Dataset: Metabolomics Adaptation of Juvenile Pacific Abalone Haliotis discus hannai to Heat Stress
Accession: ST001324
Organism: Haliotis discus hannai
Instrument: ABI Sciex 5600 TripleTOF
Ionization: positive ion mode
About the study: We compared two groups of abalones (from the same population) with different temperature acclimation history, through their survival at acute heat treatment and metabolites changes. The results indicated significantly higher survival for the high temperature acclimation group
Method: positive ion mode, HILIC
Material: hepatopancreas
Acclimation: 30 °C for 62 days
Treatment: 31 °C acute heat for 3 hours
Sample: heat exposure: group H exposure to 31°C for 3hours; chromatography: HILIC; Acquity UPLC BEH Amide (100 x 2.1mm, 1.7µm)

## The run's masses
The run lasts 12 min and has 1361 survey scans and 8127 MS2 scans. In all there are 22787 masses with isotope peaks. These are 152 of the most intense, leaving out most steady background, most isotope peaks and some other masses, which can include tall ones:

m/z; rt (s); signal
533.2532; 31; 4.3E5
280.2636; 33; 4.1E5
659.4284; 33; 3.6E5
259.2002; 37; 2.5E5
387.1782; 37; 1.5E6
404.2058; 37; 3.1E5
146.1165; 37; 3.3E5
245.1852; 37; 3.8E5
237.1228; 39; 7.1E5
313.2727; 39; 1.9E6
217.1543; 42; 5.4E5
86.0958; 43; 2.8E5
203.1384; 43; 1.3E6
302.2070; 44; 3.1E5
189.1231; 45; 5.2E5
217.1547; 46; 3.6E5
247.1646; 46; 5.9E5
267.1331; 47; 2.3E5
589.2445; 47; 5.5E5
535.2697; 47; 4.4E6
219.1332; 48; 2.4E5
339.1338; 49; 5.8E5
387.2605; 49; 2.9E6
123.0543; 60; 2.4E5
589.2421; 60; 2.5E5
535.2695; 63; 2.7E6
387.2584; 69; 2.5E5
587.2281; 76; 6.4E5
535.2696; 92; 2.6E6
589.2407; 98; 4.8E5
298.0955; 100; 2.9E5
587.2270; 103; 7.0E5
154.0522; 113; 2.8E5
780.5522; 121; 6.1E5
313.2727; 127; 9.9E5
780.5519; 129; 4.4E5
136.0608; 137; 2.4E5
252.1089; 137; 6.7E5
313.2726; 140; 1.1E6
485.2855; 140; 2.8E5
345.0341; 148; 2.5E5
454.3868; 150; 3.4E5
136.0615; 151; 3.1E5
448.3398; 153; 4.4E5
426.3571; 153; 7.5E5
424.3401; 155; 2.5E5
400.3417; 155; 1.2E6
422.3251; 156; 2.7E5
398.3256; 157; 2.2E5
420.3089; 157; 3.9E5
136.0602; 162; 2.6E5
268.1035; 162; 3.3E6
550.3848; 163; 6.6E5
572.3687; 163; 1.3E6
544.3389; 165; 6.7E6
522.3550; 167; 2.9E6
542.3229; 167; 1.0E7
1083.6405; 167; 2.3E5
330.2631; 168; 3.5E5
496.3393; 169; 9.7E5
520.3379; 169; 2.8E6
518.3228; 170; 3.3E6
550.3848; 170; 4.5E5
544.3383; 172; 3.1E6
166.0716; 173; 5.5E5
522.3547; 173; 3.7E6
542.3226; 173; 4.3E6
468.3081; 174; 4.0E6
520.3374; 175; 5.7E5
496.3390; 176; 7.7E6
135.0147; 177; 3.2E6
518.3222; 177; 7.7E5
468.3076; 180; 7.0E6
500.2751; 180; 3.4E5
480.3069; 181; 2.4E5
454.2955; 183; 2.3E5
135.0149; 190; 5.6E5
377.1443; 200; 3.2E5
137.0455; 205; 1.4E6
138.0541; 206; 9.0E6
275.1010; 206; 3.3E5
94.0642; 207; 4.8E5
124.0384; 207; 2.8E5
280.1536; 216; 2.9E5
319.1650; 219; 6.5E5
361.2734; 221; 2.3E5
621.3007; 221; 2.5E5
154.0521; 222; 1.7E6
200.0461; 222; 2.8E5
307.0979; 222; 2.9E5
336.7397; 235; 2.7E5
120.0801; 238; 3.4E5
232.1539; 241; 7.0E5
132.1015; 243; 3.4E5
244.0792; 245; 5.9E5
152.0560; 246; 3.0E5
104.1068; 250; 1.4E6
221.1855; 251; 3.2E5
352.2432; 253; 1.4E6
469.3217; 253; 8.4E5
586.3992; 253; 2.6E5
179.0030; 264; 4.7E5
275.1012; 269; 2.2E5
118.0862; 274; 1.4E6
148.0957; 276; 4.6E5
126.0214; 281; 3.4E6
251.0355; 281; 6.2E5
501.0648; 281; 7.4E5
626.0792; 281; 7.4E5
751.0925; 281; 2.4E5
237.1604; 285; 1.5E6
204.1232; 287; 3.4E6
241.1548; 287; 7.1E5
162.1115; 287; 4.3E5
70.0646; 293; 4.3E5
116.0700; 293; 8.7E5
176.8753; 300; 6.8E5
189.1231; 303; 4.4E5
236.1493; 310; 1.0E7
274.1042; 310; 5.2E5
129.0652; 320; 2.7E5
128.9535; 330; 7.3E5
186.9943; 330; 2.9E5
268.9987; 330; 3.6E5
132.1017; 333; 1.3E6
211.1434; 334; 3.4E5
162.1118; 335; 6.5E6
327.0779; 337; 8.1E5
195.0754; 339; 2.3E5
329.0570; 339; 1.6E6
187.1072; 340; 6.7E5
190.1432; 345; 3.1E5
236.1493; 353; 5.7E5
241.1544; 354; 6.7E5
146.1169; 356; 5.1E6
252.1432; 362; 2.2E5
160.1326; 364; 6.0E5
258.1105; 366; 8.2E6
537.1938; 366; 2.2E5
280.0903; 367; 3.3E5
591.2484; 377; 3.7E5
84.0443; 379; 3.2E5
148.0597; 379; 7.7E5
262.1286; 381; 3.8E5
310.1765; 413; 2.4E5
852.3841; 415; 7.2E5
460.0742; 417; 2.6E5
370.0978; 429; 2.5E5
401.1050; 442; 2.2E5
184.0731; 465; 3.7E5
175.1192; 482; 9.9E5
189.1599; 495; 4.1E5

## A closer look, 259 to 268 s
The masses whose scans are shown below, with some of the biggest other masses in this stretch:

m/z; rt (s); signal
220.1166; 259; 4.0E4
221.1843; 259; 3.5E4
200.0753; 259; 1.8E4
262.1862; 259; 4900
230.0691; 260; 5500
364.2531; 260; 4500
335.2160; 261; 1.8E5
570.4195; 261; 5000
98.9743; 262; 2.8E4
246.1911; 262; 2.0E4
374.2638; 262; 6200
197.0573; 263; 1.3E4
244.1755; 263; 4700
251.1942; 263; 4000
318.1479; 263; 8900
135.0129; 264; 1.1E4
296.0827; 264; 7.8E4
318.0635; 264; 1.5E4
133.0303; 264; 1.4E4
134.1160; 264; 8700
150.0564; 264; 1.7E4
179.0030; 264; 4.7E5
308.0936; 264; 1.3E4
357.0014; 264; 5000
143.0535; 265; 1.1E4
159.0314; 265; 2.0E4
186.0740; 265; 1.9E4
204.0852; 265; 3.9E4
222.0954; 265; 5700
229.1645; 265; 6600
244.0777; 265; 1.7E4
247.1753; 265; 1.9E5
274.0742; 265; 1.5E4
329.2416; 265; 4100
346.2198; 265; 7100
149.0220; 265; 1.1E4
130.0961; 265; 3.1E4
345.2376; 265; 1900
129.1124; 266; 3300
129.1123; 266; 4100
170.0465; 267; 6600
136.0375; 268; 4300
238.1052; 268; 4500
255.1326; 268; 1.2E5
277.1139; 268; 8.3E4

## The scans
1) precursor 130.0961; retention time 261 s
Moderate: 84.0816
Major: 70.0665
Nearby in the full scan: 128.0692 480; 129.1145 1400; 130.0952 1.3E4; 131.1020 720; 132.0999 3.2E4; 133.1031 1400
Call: Ion C5H12N3O+, likely [M+H]+ of C5H11N3O; structure open.
Peaks:
  70.0665 = C4H8N+ (CH4N2O lost)
Possible structures for C5H11N3O [M+H]+ (probability):
  4-guanidinobutanal, N=C(N)NCCCC=O 0.15
  2-hydroxypyrrolidine-1-carboximidamide, N=C(N)N1CCCC1O 0.15
  not listed 0.70

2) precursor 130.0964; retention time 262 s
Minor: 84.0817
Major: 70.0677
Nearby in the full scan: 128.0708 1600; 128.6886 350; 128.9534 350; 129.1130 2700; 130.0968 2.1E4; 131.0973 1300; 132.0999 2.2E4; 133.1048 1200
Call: Ion C5H12N3O+, likely [M+H]+ of C5H11N3O; structure open. Some main peaks are unassigned, so the spectrum may be mixed.

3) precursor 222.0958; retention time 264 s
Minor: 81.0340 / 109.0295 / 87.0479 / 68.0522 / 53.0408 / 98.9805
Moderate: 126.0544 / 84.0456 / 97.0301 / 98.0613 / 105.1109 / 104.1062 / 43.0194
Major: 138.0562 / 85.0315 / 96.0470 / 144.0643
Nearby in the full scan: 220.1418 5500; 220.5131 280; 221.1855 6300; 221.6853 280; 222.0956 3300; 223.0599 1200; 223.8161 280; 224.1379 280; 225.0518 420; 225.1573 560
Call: Fragments with one fitting formula: 84.0456 C4H6NO+, 43.0194 C2H3O+. Possible markers: 84.0456 (glutamate or glutamine fragment).

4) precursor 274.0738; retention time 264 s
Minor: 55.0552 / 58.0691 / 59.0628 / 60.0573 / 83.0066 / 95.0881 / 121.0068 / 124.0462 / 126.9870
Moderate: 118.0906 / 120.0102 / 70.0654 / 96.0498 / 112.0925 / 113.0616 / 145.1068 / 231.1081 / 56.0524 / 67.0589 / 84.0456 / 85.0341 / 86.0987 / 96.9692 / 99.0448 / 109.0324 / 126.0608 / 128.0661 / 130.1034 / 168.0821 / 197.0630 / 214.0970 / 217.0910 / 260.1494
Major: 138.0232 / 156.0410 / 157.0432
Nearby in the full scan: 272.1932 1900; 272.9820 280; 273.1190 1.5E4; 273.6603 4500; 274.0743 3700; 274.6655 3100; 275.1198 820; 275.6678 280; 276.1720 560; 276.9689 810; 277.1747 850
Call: Fragments with one fitting formula: 84.0456 C4H6NO+, 70.0654 C4H8N+. Possible markers: 70.0654 (proline immonium). The spectrum may be mixed.

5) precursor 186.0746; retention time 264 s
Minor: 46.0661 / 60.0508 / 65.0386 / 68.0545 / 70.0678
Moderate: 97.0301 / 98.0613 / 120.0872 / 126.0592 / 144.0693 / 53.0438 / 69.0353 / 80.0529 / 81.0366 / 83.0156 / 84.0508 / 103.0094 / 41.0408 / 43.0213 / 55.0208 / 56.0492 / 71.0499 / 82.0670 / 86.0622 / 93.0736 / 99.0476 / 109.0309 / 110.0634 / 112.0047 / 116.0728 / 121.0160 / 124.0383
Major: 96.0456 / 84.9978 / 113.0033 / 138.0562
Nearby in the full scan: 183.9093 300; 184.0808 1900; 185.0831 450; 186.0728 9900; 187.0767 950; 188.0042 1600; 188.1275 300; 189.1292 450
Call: Ion formula C8H12NO4+; adduct and structure open. This scan alone may not settle the call. Some main peaks are unassigned, so the spectrum may be mixed.

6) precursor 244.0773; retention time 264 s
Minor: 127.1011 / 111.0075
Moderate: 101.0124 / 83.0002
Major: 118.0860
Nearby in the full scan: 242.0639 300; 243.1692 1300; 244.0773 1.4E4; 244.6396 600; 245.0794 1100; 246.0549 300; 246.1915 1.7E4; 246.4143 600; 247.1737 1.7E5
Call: Ion C8H15NNaO6+, likely [M+Na]+ of C8H15NO6; structure open. Class: Organooxygen compounds. Another ion of the same compound would help confirm this.
Peaks:
  118.0860 = C5H12NO2+ (C3H3NaO4 lost)

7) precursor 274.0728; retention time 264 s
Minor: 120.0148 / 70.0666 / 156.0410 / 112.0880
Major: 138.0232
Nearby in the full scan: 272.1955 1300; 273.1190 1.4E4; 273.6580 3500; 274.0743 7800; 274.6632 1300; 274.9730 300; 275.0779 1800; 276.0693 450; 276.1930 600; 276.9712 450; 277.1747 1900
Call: Formula candidates: C11H16NO5S+, score 0.40. Fragments with one fitting formula: 70.0666 C4H8N+.

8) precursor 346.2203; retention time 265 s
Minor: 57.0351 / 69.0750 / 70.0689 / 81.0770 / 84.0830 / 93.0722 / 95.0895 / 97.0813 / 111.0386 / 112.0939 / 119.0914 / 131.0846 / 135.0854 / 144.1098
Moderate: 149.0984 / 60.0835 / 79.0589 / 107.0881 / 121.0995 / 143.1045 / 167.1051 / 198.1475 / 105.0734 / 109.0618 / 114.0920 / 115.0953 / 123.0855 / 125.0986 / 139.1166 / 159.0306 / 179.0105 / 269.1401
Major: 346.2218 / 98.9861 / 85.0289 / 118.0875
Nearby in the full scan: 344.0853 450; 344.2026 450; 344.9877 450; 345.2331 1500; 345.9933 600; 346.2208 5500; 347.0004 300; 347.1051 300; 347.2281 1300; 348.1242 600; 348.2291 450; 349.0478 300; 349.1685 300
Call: Tentative composition C17H32NO6+. This spectrum alone may not be enough to confirm it.

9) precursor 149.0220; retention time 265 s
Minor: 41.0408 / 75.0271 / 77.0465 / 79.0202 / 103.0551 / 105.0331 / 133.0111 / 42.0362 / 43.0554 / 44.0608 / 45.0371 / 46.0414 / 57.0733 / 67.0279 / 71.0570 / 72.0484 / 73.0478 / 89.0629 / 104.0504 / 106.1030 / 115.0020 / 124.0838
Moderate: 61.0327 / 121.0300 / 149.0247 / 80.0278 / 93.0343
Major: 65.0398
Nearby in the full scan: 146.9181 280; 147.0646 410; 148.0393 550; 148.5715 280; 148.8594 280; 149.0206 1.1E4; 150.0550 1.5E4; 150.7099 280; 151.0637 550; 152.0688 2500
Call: Tentative composition C8H5O3+.
Peaks:
  65.0398 = C5H5+ (C3O3 lost)
  93.0343 = C6H5O+ (C2O2 lost)
  105.0331 = C7H5O+ (CO2 lost)
  121.0300 = C7H5O2+ (CO lost)
  149.0247 = C8H5O3+ (precursor)

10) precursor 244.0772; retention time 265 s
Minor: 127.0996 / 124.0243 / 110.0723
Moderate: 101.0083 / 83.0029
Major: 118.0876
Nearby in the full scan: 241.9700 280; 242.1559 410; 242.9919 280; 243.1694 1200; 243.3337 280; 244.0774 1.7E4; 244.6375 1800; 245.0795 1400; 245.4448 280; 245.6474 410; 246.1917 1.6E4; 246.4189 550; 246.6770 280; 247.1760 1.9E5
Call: Ion C8H15NNaO6+, likely [M+Na]+ of C8H15NO6; structure open. Class: Organooxygen compounds. Another ion of the same compound would help confirm this.
Peaks:
  118.0876 = C5H12NO2+ (C3H3NaO4 lost)
  124.0243 = C2H6NO5+ (C6H9NaO lost)

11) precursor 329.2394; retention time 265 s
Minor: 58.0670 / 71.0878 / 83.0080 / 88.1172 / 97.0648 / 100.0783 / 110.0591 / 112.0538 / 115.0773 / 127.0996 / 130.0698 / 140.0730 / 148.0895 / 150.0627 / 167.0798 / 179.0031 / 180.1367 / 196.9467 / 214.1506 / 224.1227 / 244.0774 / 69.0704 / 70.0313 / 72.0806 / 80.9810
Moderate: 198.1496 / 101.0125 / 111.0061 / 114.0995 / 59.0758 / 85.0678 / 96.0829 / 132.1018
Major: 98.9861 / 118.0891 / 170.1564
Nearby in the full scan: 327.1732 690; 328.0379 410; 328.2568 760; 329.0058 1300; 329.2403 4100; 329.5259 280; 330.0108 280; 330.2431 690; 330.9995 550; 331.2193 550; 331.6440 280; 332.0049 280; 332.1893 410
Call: Fragments with one fitting formula: 96.0829 C6H10N+, 58.0670 C3H8N+.

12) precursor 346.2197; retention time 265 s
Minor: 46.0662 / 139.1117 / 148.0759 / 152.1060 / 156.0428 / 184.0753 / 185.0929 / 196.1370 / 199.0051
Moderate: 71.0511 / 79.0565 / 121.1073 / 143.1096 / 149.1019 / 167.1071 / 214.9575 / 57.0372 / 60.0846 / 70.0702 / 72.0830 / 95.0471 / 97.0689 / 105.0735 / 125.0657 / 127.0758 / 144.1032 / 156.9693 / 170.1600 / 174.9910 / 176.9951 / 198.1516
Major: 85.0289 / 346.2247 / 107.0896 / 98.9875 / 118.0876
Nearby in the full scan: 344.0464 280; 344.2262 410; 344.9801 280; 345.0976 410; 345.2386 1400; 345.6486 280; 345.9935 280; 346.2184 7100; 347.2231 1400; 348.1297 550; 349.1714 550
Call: Level 3: CAR 10:1;O2 | C17H31NO6 | [M+H]+. The places of the oxygens and of any double bond are not determined.
Peaks:
  46.0662 = C2H8N+
  71.0511 = C4H7O+
  79.0565 = C6H7+
  85.0289 = C4H5O2+
  118.0876 = C5H12NO2+
  127.0758 = C7H11O2+
  139.1117 = C9H15O+
  144.1032 = C7H14NO2+
  148.0759 = C9H10NO+
  167.1071 = C10H15O2+ (C7H17NO4 lost)
  198.1516 = C11H20NO2+ (C6H12O4 lost)
  346.2247 = C17H32NO6+ (precursor)

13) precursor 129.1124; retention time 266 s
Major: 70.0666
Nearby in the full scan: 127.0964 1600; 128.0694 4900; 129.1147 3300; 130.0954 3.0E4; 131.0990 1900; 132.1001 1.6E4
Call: Formula candidates: C5H13N4+, score 0.10.

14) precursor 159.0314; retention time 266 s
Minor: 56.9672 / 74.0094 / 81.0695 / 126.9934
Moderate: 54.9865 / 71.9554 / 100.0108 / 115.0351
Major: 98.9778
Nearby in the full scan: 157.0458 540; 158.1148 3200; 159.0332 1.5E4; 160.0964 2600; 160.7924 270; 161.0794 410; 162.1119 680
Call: Likely inorganic or metal-containing ion.

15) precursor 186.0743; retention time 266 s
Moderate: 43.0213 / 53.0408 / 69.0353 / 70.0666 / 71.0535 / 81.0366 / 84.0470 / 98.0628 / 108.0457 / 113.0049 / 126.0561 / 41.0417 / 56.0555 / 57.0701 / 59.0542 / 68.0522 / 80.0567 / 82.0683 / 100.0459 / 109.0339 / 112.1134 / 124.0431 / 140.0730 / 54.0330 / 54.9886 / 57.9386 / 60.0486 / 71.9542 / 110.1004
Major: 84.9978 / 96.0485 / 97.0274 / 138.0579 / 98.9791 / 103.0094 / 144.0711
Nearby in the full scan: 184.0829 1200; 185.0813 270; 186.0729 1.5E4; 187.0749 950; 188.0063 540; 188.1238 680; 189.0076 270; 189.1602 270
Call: Ion formula C8H12NO4+; adduct and structure open. Some main peaks are unassigned, so the spectrum may be mixed.

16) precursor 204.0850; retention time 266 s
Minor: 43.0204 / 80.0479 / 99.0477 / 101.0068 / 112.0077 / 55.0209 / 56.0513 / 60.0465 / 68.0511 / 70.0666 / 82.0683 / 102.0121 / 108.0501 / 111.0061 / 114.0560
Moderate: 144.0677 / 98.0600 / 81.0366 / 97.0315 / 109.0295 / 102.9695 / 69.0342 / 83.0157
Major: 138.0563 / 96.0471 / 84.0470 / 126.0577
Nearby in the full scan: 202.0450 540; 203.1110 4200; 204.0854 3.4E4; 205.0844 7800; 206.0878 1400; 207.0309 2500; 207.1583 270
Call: Ion formula C8H14NO5+; adduct and structure open. Another ion of the same compound would help confirm this. Some main peaks are unassigned, so the spectrum may be mixed.

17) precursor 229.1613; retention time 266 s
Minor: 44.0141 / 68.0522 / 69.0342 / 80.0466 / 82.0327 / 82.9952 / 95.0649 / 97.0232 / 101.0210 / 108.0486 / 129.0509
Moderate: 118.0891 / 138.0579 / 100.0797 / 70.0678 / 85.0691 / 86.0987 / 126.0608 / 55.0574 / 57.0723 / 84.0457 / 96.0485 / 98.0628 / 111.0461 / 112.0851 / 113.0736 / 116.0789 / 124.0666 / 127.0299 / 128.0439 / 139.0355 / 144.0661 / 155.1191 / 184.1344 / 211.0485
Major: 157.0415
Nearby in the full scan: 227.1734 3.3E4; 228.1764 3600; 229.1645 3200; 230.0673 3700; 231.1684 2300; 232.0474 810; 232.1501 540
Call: No annotation.

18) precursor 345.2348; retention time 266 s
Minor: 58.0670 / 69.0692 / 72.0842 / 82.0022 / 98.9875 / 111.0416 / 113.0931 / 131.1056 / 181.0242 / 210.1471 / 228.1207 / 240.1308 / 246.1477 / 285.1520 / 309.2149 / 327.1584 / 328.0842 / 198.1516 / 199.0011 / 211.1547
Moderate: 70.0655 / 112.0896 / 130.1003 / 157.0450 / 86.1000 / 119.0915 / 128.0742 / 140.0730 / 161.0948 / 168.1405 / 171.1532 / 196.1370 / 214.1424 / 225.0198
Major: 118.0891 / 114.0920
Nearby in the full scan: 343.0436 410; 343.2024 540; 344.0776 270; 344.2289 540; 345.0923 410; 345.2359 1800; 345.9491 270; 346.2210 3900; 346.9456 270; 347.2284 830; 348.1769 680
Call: Fragments with one fitting formula: 140.0730 C7H10NO2+, 70.0655 C4H8N+, 69.0692 C5H9+, 58.0670 C3H8N+. Possible markers: 70.0655 (proline immonium).

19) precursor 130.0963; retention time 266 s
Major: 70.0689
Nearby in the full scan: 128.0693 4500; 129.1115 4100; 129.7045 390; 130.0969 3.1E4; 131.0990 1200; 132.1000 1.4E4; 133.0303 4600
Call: Ion C5H12N3O+, likely [M+H]+ of C5H11N3O; structure open. Some main peaks are unassigned, so the spectrum may be mixed.

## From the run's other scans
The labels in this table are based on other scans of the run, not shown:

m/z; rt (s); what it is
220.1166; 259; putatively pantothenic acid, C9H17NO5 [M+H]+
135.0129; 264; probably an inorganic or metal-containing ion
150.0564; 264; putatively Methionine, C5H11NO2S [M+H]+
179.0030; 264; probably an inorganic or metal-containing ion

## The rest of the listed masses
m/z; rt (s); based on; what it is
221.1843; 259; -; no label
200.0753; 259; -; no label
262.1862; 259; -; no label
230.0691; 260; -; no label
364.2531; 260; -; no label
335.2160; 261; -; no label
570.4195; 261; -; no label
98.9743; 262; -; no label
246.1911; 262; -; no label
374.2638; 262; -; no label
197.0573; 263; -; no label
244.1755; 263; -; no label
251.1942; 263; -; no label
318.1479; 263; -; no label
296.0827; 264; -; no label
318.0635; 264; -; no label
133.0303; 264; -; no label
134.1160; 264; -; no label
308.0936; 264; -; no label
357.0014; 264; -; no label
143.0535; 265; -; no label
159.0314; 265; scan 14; probably an inorganic or metal-containing ion
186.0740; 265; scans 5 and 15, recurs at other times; probably C8H12NO4+ (the spectrum may be mixed) (perhaps background, or a peak's tail)
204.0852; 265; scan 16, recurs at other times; probably C8H14NO5+ (the spectrum may be mixed) (perhaps background, or a peak's tail)
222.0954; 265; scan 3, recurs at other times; no label (perhaps background, or a peak's tail)
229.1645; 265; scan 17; no label
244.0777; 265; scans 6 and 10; probably C8H15NO6 [M+Na]+
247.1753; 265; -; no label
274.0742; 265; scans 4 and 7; no label
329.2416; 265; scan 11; no label
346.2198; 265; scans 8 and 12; CAR 10:1;O2, C17H31NO6 [M+H]+
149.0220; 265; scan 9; tentatively C8H5O3+
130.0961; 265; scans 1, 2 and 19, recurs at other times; probably C5H11N3O [M+H]+ (perhaps background, or a peak's tail)
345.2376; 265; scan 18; no label
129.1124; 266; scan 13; no label
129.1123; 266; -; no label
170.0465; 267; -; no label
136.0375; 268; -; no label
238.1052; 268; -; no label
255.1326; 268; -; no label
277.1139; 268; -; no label